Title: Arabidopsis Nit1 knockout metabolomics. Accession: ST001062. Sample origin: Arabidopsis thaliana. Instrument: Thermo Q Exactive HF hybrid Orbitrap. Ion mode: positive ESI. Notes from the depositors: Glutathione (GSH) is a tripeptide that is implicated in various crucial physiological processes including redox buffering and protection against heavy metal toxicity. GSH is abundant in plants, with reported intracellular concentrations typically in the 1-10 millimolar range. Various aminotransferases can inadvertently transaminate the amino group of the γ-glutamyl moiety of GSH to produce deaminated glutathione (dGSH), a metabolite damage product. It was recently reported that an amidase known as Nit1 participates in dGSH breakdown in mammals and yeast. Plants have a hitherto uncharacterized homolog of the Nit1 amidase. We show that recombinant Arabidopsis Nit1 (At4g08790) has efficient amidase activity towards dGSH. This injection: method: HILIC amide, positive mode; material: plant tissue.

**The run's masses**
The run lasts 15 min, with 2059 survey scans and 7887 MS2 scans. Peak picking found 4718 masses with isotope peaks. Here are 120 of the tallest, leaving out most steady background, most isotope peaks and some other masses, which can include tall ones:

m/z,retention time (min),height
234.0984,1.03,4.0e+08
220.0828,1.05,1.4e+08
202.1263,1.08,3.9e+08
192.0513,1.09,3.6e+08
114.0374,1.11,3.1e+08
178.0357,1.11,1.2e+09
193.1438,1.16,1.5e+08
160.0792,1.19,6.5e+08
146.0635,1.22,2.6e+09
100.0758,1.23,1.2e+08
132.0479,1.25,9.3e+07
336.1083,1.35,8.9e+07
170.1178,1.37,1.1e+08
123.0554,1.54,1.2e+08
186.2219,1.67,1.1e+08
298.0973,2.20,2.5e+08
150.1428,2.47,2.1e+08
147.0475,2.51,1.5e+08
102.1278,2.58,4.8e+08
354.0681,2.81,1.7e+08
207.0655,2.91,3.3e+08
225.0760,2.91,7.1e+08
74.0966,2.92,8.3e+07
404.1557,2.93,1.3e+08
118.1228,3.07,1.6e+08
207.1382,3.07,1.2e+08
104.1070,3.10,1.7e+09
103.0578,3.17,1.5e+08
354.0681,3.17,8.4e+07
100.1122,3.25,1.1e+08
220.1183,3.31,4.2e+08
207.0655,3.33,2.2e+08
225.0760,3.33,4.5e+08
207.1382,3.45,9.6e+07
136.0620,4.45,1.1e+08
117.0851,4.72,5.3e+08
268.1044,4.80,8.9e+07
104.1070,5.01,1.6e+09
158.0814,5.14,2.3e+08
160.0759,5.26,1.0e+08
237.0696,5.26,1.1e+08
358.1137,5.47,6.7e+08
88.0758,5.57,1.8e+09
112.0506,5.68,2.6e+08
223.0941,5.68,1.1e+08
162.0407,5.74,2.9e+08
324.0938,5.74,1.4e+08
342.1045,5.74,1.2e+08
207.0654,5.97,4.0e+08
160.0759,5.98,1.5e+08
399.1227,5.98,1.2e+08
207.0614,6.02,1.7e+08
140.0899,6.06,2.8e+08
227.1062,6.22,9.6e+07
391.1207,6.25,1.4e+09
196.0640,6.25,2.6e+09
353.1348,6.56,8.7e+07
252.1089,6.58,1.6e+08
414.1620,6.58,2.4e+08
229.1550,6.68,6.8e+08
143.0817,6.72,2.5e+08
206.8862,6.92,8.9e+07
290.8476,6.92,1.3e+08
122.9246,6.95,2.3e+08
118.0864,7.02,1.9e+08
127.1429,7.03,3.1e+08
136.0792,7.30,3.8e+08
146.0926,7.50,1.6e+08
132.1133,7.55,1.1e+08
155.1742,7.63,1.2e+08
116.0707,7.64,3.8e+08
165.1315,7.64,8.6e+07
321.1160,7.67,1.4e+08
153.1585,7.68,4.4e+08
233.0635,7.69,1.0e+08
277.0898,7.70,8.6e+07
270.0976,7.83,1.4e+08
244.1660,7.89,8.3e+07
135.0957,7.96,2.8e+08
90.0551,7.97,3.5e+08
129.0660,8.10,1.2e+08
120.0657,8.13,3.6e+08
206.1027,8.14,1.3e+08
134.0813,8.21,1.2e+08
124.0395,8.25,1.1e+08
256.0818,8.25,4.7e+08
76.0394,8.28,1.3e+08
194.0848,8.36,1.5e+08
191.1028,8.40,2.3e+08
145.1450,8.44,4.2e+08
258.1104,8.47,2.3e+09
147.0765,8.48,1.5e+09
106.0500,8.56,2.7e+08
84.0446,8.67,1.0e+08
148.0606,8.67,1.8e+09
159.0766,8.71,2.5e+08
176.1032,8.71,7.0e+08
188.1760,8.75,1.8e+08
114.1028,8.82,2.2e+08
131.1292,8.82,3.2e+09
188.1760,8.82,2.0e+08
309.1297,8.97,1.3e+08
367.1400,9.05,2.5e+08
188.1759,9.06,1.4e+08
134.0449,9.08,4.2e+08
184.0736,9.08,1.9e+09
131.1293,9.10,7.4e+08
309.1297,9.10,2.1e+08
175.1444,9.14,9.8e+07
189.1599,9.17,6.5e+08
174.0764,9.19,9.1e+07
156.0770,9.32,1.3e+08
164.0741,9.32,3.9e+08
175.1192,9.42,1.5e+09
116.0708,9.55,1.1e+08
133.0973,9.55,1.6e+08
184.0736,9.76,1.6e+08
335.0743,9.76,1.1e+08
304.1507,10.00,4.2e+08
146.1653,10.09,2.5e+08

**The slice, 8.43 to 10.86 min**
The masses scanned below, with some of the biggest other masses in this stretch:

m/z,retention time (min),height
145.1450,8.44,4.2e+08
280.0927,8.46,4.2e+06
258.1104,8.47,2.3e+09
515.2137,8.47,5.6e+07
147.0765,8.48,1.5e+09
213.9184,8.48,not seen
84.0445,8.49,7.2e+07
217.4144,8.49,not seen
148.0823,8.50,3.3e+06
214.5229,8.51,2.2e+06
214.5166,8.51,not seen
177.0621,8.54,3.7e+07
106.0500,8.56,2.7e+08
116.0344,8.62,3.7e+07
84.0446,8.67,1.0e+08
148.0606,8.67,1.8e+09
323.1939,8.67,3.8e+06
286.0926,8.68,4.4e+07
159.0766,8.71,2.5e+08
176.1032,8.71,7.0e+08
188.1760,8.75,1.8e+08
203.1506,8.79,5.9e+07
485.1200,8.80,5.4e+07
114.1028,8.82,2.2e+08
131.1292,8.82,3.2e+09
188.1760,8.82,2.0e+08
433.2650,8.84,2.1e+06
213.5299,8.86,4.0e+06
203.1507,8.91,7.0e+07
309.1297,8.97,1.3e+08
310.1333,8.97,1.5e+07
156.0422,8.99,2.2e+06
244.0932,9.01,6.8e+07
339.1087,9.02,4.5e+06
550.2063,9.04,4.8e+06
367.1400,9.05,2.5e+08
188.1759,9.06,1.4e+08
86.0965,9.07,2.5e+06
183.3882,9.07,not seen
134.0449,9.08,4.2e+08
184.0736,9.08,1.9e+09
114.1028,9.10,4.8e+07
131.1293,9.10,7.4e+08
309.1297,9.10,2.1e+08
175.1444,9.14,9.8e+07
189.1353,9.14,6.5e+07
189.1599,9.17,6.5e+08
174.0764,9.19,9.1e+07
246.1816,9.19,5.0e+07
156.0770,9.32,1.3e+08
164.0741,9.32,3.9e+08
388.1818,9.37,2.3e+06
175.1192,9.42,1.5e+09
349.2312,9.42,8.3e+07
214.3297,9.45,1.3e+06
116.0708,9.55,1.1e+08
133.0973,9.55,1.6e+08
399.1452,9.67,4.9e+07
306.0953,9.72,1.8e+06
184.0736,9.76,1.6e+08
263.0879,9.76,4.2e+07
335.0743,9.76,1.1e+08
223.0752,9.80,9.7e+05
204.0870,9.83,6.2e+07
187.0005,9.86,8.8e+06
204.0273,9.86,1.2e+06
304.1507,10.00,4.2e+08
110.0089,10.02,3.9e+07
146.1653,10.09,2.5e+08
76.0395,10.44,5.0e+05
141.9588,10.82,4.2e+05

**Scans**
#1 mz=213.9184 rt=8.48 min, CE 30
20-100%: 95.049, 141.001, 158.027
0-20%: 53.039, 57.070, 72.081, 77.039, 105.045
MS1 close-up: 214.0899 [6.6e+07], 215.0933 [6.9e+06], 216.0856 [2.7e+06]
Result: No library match. No confident formula.

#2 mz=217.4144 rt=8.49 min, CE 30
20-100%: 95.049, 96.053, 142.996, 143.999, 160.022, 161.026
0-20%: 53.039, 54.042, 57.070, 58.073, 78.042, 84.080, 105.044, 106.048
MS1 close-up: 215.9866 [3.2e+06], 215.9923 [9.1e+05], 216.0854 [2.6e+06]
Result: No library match. No confident formula.

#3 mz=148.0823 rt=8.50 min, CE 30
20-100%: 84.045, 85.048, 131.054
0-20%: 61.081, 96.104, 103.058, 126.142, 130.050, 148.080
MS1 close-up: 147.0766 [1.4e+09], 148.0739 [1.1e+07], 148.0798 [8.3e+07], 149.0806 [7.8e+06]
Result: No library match. No confident formula.

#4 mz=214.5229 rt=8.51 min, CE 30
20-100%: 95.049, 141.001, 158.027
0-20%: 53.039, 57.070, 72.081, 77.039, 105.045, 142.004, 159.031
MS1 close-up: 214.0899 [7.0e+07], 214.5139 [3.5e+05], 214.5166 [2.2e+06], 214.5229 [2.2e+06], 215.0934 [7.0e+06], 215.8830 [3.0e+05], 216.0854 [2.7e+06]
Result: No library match. No confident formula. The spectrum may be mixed.

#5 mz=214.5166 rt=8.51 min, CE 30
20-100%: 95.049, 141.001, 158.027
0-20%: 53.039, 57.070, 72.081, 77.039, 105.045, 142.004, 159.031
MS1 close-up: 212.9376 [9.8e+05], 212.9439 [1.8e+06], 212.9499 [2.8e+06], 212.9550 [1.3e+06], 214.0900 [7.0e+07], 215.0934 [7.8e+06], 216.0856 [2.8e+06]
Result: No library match. No confident formula.

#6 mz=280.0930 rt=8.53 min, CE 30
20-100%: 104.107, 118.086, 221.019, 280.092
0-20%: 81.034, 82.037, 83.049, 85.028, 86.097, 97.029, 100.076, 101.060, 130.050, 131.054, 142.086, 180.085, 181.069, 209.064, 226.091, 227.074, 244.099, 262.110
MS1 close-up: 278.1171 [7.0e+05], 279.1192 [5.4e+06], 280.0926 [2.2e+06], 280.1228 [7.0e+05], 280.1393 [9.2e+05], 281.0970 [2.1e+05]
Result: [M+Na]+ of C8H20NO6P; a weak lead is Glycero-3-phosphocholine, C[N+](C)(C)CCOP(=O)([O-])OCC(O)CO or something close to it. Estimated probability 0.69.
Possible structures for C8H20NO6P [M+Na]+ (probability): 0.25 Glycero-3-phosphocholine, C[N+](C)(C)CCOP(=O)([O-])OCC(O)CO; 0.03 beta-glycerylphosphocholine, C[N+](C)(C)CCOP(=O)([O-])OC(CO)CO; 0.72 other
Assigned peaks: 81.034 = C5H5O+; 85.028 = C4H5O2+; 86.097 = C5H12N+; 97.029 = C5H5O2+; 100.076 = C5H10NO+; 101.060 = C5H9O2+; 104.107 = C5H14NO+; 118.086 = C5H12NO2+; 130.050 = C5H8NO3+; 221.019 = C5H11NaO6P+ loss of C3H9N; 280.092 = C8H20NNaO6P+ precursor

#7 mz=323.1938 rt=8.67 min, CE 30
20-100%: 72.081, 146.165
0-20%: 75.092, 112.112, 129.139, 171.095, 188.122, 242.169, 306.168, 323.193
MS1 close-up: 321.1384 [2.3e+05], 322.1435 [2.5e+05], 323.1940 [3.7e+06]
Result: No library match. No confident formula. Fragments with one fitting formula: 146.165 C7H20N3+, 129.139 C7H17N2+, 112.112 C7H14N+, 75.092 C3H11N2+, 72.081 C4H10N+.

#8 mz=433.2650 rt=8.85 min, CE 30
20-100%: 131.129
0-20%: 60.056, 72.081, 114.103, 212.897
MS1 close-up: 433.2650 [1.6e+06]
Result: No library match. No confident formula. Fragments with one fitting formula: 131.129 C5H15N4+, 72.081 C4H10N+.

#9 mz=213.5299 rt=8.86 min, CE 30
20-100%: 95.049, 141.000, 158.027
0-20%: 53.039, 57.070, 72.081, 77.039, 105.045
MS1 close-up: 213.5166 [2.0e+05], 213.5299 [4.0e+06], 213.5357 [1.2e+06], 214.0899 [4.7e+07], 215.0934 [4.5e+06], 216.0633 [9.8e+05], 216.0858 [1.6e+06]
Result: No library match. No confident formula.

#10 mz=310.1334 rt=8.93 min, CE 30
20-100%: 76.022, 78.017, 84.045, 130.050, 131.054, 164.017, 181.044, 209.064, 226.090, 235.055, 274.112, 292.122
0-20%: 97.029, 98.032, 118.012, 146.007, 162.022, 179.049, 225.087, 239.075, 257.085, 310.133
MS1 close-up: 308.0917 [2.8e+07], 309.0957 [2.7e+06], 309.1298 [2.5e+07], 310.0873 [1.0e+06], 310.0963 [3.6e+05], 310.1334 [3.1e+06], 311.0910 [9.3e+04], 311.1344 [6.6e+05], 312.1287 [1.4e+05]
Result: Composition C11H21N2O8+; not identified further. The selected precursor is its M+1 isotope peak.

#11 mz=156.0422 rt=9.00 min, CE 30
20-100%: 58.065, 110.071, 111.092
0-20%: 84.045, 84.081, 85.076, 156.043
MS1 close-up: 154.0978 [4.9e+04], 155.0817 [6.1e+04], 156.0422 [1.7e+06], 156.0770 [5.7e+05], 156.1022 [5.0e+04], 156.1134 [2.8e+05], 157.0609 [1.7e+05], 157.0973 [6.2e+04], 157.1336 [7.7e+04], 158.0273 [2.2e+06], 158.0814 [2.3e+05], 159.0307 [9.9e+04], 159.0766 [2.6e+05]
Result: Best ion formula, uncertain: C3H11NO4P+. The call may need more than this one scan. Estimated probability 0.80.
Possible structures for C3H10NO4P [M+H]+ (probability): 0.29 N-Methylethanolamine phosphate, CNCCOP(=O)(O)O; 0.71 other
Assigned peaks: 58.065 = C3H8N+ loss of H3PO4; 156.043 = C3H11NO4P+ precursor

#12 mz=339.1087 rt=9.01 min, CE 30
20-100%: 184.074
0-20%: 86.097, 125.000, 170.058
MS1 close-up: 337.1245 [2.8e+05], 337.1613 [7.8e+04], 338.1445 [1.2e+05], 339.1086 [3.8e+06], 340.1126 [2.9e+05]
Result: Likely Demanyl phosphate, CN(C)CCOP(=O)(O)O (C4H12NO4P, [2M+H]+). Estimated probability 0.73. Class: Organic phosphoric acids and derivatives. Another ion of the same compound would help confirm this.
Assigned peaks: 86.097 = C5H12N+; 184.074 = C5H15NO4P+

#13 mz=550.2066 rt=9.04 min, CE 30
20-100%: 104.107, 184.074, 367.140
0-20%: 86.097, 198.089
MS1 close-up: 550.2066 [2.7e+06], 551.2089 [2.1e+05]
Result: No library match. Formula candidates: C23H37NO12P+, score 0.20. Fragments with one fitting formula: 104.107 C5H14NO+. Possible markers: 104.107 (choline).

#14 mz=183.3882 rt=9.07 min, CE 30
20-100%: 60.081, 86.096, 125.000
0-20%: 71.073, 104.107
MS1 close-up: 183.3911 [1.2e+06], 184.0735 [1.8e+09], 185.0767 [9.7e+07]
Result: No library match. No confident formula.

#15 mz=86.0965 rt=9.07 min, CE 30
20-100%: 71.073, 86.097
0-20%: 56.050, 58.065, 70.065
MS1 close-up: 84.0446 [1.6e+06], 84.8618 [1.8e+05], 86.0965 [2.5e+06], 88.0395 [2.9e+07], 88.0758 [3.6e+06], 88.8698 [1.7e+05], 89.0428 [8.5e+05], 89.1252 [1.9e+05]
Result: Best ion formula, uncertain: C5H12N+. Possibly formed in the source. Estimated probability 0.86.
Assigned peaks: 56.050 = C3H6N+ loss of C2H6; 86.097 = C5H12N+ precursor

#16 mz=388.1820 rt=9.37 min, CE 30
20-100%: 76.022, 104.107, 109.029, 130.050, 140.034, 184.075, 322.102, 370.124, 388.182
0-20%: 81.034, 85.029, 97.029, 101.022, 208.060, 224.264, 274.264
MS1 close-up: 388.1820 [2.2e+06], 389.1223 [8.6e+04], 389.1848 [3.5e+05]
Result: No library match. No confident formula. Fragments with one fitting formula: 140.034 C6H6NO3+, 130.050 C5H8NO3+, 109.029 C6H5O2+, 104.107 C5H14NO+, 97.029 C5H5O2+, 85.029 C4H5O2+, 81.034 C5H5O+. Possible markers: 104.107 (choline).

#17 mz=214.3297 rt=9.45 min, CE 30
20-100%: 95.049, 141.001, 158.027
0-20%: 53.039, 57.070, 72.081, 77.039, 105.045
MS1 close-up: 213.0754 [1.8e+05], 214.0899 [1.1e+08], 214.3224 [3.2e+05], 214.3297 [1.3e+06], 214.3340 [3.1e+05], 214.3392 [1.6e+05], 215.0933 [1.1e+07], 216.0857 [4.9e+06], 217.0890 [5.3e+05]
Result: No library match. No confident formula. The spectrum may be mixed.

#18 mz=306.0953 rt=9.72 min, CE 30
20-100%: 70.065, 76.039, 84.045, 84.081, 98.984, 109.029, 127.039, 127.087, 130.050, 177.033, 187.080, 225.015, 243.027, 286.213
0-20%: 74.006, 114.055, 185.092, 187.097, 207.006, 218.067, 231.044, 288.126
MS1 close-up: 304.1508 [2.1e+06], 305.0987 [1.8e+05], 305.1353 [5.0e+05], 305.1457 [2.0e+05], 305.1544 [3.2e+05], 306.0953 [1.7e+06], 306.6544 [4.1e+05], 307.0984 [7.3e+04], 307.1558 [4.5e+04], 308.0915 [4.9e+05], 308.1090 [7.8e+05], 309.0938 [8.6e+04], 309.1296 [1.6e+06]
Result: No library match. No confident formula. Fragments with one fitting formula: 130.050 C5H8NO3+, 127.087 C6H11N2O+, 127.039 C6H7O3+, 114.055 C5H8NO2+, 109.029 C6H5O2+, 84.081 C5H10N+, 84.045 C4H6NO+, 76.039 C2H6NO2+, 70.065 C4H8N+. Possible markers: 84.081 (lysine or pipecolate immonium), 84.045 (glutamate or glutamine fragment), 70.065 (proline immonium).

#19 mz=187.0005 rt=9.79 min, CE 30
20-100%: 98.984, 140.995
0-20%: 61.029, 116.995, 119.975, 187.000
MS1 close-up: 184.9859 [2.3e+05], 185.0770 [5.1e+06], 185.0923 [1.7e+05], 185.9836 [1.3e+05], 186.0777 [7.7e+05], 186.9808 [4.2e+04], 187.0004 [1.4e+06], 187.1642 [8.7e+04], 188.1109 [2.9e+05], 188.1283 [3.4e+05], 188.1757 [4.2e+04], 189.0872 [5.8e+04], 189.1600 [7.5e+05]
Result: Likely 3-phosphoglyceric acid, O=C(O)C(O)COP(=O)(O)O (C3H7O7P, [M+H]+). Estimated probability 0.72. Class: Organooxygen compounds.
Possible structures for C3H7O7P [M+H]+ (probability): 0.72 3-phosphoglyceric acid, O=C(O)C(O)COP(=O)(O)O; 0.07 2-phosphoglyceric acid, O=C(O)C(CO)OP(=O)(O)O; 0.21 other
Assigned peaks: 61.029 = C2H5O2+; 98.984 = H4O4P+ loss of C3H4O3; 140.995 = C2H6O5P+ loss of CH2O2; 187.000 = C3H8O7P+ precursor

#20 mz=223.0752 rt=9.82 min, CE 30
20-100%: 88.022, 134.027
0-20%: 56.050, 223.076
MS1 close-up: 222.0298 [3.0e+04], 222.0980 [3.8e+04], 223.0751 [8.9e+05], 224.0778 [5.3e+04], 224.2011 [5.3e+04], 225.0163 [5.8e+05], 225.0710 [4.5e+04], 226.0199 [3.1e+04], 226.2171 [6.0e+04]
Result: Likely Cystathionine, NC(CCSCC(N)C(=O)O)C(=O)O (C7H14N2O4S, [M+H]+). Estimated probability 0.89. Class: Carboxylic acids and derivatives.
Possible structures for C7H14N2O4S [M+H]+ (probability): 0.89 Cystathionine, NC(CCSCC(N)C(=O)O)C(=O)O; 0.11 other
Assigned peaks: 56.050 = C3H6N+; 88.022 = C3H6NS+; 134.027 = C4H8NO2S+ loss of C3H7NO2; 223.076 = C7H15N2O4S+ precursor

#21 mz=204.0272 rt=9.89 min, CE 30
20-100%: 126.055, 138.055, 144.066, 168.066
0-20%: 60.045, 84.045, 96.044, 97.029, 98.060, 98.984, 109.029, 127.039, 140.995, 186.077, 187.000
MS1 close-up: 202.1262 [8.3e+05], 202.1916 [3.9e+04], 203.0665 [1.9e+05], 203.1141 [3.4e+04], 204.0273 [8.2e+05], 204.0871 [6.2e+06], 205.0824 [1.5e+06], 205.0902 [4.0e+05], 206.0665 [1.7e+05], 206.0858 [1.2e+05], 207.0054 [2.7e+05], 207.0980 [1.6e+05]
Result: Elutes with scan 19, and the two masses fit one molecule, C3H7O7P, as [M+H]+ there and [M+NH4]+ here. So this ion is probably C3H11NO7P+.

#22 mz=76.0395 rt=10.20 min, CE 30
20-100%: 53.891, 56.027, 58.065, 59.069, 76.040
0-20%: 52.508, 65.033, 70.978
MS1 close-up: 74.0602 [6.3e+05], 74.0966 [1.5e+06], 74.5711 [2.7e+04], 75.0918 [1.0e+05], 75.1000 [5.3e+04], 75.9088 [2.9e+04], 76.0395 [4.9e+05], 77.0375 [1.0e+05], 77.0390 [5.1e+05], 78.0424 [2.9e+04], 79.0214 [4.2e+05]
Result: Best ion formula, uncertain: C2H6NO2+. Some main peaks are unassigned, so the spectrum may be mixed.

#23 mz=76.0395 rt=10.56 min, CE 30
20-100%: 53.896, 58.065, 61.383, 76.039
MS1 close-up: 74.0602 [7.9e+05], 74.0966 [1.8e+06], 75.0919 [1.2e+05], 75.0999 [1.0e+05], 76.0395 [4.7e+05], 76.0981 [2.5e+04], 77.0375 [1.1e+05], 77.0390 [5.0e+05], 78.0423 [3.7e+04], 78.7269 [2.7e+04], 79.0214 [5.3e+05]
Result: Composition C2H6NO2+; not identified further. This scan alone may not settle the call. Some main peaks are unassigned, so the spectrum may be mixed.

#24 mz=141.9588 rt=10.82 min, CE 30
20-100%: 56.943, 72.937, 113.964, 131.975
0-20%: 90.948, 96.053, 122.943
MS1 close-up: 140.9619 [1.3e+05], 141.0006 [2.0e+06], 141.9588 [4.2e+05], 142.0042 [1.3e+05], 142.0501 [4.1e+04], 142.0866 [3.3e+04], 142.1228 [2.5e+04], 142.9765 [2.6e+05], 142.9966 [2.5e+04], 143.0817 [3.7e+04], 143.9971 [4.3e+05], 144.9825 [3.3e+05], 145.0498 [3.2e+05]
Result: Reads as inorganic or metal-containing ion. Estimated probability 0.80.

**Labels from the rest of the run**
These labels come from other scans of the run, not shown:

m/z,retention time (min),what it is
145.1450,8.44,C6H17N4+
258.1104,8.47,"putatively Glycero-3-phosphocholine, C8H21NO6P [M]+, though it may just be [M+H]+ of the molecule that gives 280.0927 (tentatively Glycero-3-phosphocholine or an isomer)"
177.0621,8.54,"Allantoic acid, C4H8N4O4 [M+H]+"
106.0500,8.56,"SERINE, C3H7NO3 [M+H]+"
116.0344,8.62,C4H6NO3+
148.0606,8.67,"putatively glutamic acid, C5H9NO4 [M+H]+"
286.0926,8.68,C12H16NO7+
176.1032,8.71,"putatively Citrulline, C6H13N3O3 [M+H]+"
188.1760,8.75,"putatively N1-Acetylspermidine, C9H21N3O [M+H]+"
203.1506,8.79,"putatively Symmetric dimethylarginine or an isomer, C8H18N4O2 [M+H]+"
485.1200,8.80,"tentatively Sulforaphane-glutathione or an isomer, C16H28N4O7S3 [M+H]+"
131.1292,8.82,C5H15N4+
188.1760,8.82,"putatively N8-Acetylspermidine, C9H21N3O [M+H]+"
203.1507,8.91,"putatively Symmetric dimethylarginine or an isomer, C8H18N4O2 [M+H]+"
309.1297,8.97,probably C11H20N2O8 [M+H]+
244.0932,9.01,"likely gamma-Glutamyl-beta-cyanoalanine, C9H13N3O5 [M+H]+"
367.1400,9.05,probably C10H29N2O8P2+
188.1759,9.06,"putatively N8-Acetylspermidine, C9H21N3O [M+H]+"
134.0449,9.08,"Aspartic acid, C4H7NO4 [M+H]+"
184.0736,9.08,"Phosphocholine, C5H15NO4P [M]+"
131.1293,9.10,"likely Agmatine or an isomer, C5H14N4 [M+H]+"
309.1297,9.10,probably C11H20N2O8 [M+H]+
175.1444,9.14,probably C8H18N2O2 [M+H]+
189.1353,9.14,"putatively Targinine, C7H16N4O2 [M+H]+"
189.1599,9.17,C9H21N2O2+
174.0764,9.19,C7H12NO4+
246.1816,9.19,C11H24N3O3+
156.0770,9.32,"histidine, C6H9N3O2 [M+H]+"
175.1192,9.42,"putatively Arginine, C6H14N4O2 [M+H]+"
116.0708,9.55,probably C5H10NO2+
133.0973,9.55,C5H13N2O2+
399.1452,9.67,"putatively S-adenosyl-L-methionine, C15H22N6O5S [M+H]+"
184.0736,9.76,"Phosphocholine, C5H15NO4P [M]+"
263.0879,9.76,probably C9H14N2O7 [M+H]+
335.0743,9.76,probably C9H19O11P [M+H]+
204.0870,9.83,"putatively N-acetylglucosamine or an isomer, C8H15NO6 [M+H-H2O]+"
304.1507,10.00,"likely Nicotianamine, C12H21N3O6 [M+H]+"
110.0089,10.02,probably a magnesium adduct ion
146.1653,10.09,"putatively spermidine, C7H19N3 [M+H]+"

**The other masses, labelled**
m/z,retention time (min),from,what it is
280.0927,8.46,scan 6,"tentatively Glycero-3-phosphocholine or an isomer, C8H20NO6P [M+Na]+"
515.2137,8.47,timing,probably [2M+H]+ of the molecule that gives 280.0927 (tentatively Glycero-3-phosphocholine or an isomer)
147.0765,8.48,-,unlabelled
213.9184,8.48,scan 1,unlabelled
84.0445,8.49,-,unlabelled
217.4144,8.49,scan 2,unlabelled
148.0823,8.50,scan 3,unlabelled
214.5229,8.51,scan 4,unlabelled
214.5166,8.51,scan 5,unlabelled
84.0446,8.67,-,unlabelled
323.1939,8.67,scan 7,unlabelled
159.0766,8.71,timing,probably [M+H-NH3]+ of the molecule that gives 176.1032 (putatively Citrulline)
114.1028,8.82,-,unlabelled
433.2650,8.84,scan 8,unlabelled
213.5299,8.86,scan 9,unlabelled
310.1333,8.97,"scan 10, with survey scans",probably an isotope peak of 309.1297
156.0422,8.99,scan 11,tentatively C3H11NO4P+
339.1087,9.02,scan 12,"likely Demanyl phosphate, C4H12NO4P [2M+H]+"
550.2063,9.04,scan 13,unlabelled
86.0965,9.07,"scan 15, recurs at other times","tentatively C5H12N+ (perhaps background, or a peak's tail)"
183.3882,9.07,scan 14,unlabelled
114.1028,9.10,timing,probably [M+H-NH3]+ of the molecule that gives 131.1293 (likely Agmatine or an isomer)
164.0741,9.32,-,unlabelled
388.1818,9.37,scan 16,unlabelled
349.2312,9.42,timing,probably [2M+H]+ of the molecule that gives 175.1192 (putatively Arginine)
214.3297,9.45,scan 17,unlabelled
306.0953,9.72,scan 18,unlabelled
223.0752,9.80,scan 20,"likely Cystathionine, C7H14N2O4S [M+H]+"
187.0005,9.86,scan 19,"likely 3-phosphoglyceric acid, C3H7O7P [M+H]+"
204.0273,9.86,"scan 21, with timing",probably [M+NH4]+ of the molecule that gives 187.0005 (likely 3-phosphoglyceric acid)
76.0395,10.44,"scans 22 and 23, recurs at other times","tentatively C2H6NO2+ (the spectrum may be mixed) (perhaps background, or a peak's tail)"
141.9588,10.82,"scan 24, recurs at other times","probably an inorganic or metal-containing ion (perhaps background, or a peak's tail)"

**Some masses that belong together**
- At 8.46 min, 2 masses probably come from one molecule, tentatively Glycero-3-phosphocholine or an isomer (C8H20NO6P): 280.0927 [M+Na]+ and 515.2137 [2M+H]+.
- At 8.71 min, 2 masses probably come from one molecule, putatively Citrulline (C6H13N3O3): 176.1032 [M+H]+ and 159.0766 [M+H-NH3]+.
- At 9.10 min, 2 masses probably come from one molecule, likely Agmatine or an isomer (C5H14N4): 131.1293 [M+H]+ and 114.1028 [M+H-NH3]+.
- At 9.42 min, 2 masses probably come from one molecule, putatively Arginine (C6H14N4O2): 175.1192 [M+H]+ and 349.2312 [2M+H]+.
- At 9.86 min, 2 masses probably come from one molecule, likely 3-phosphoglyceric acid (C3H7O7P): 187.0005 [M+H]+ and 204.0273 [M+NH4]+.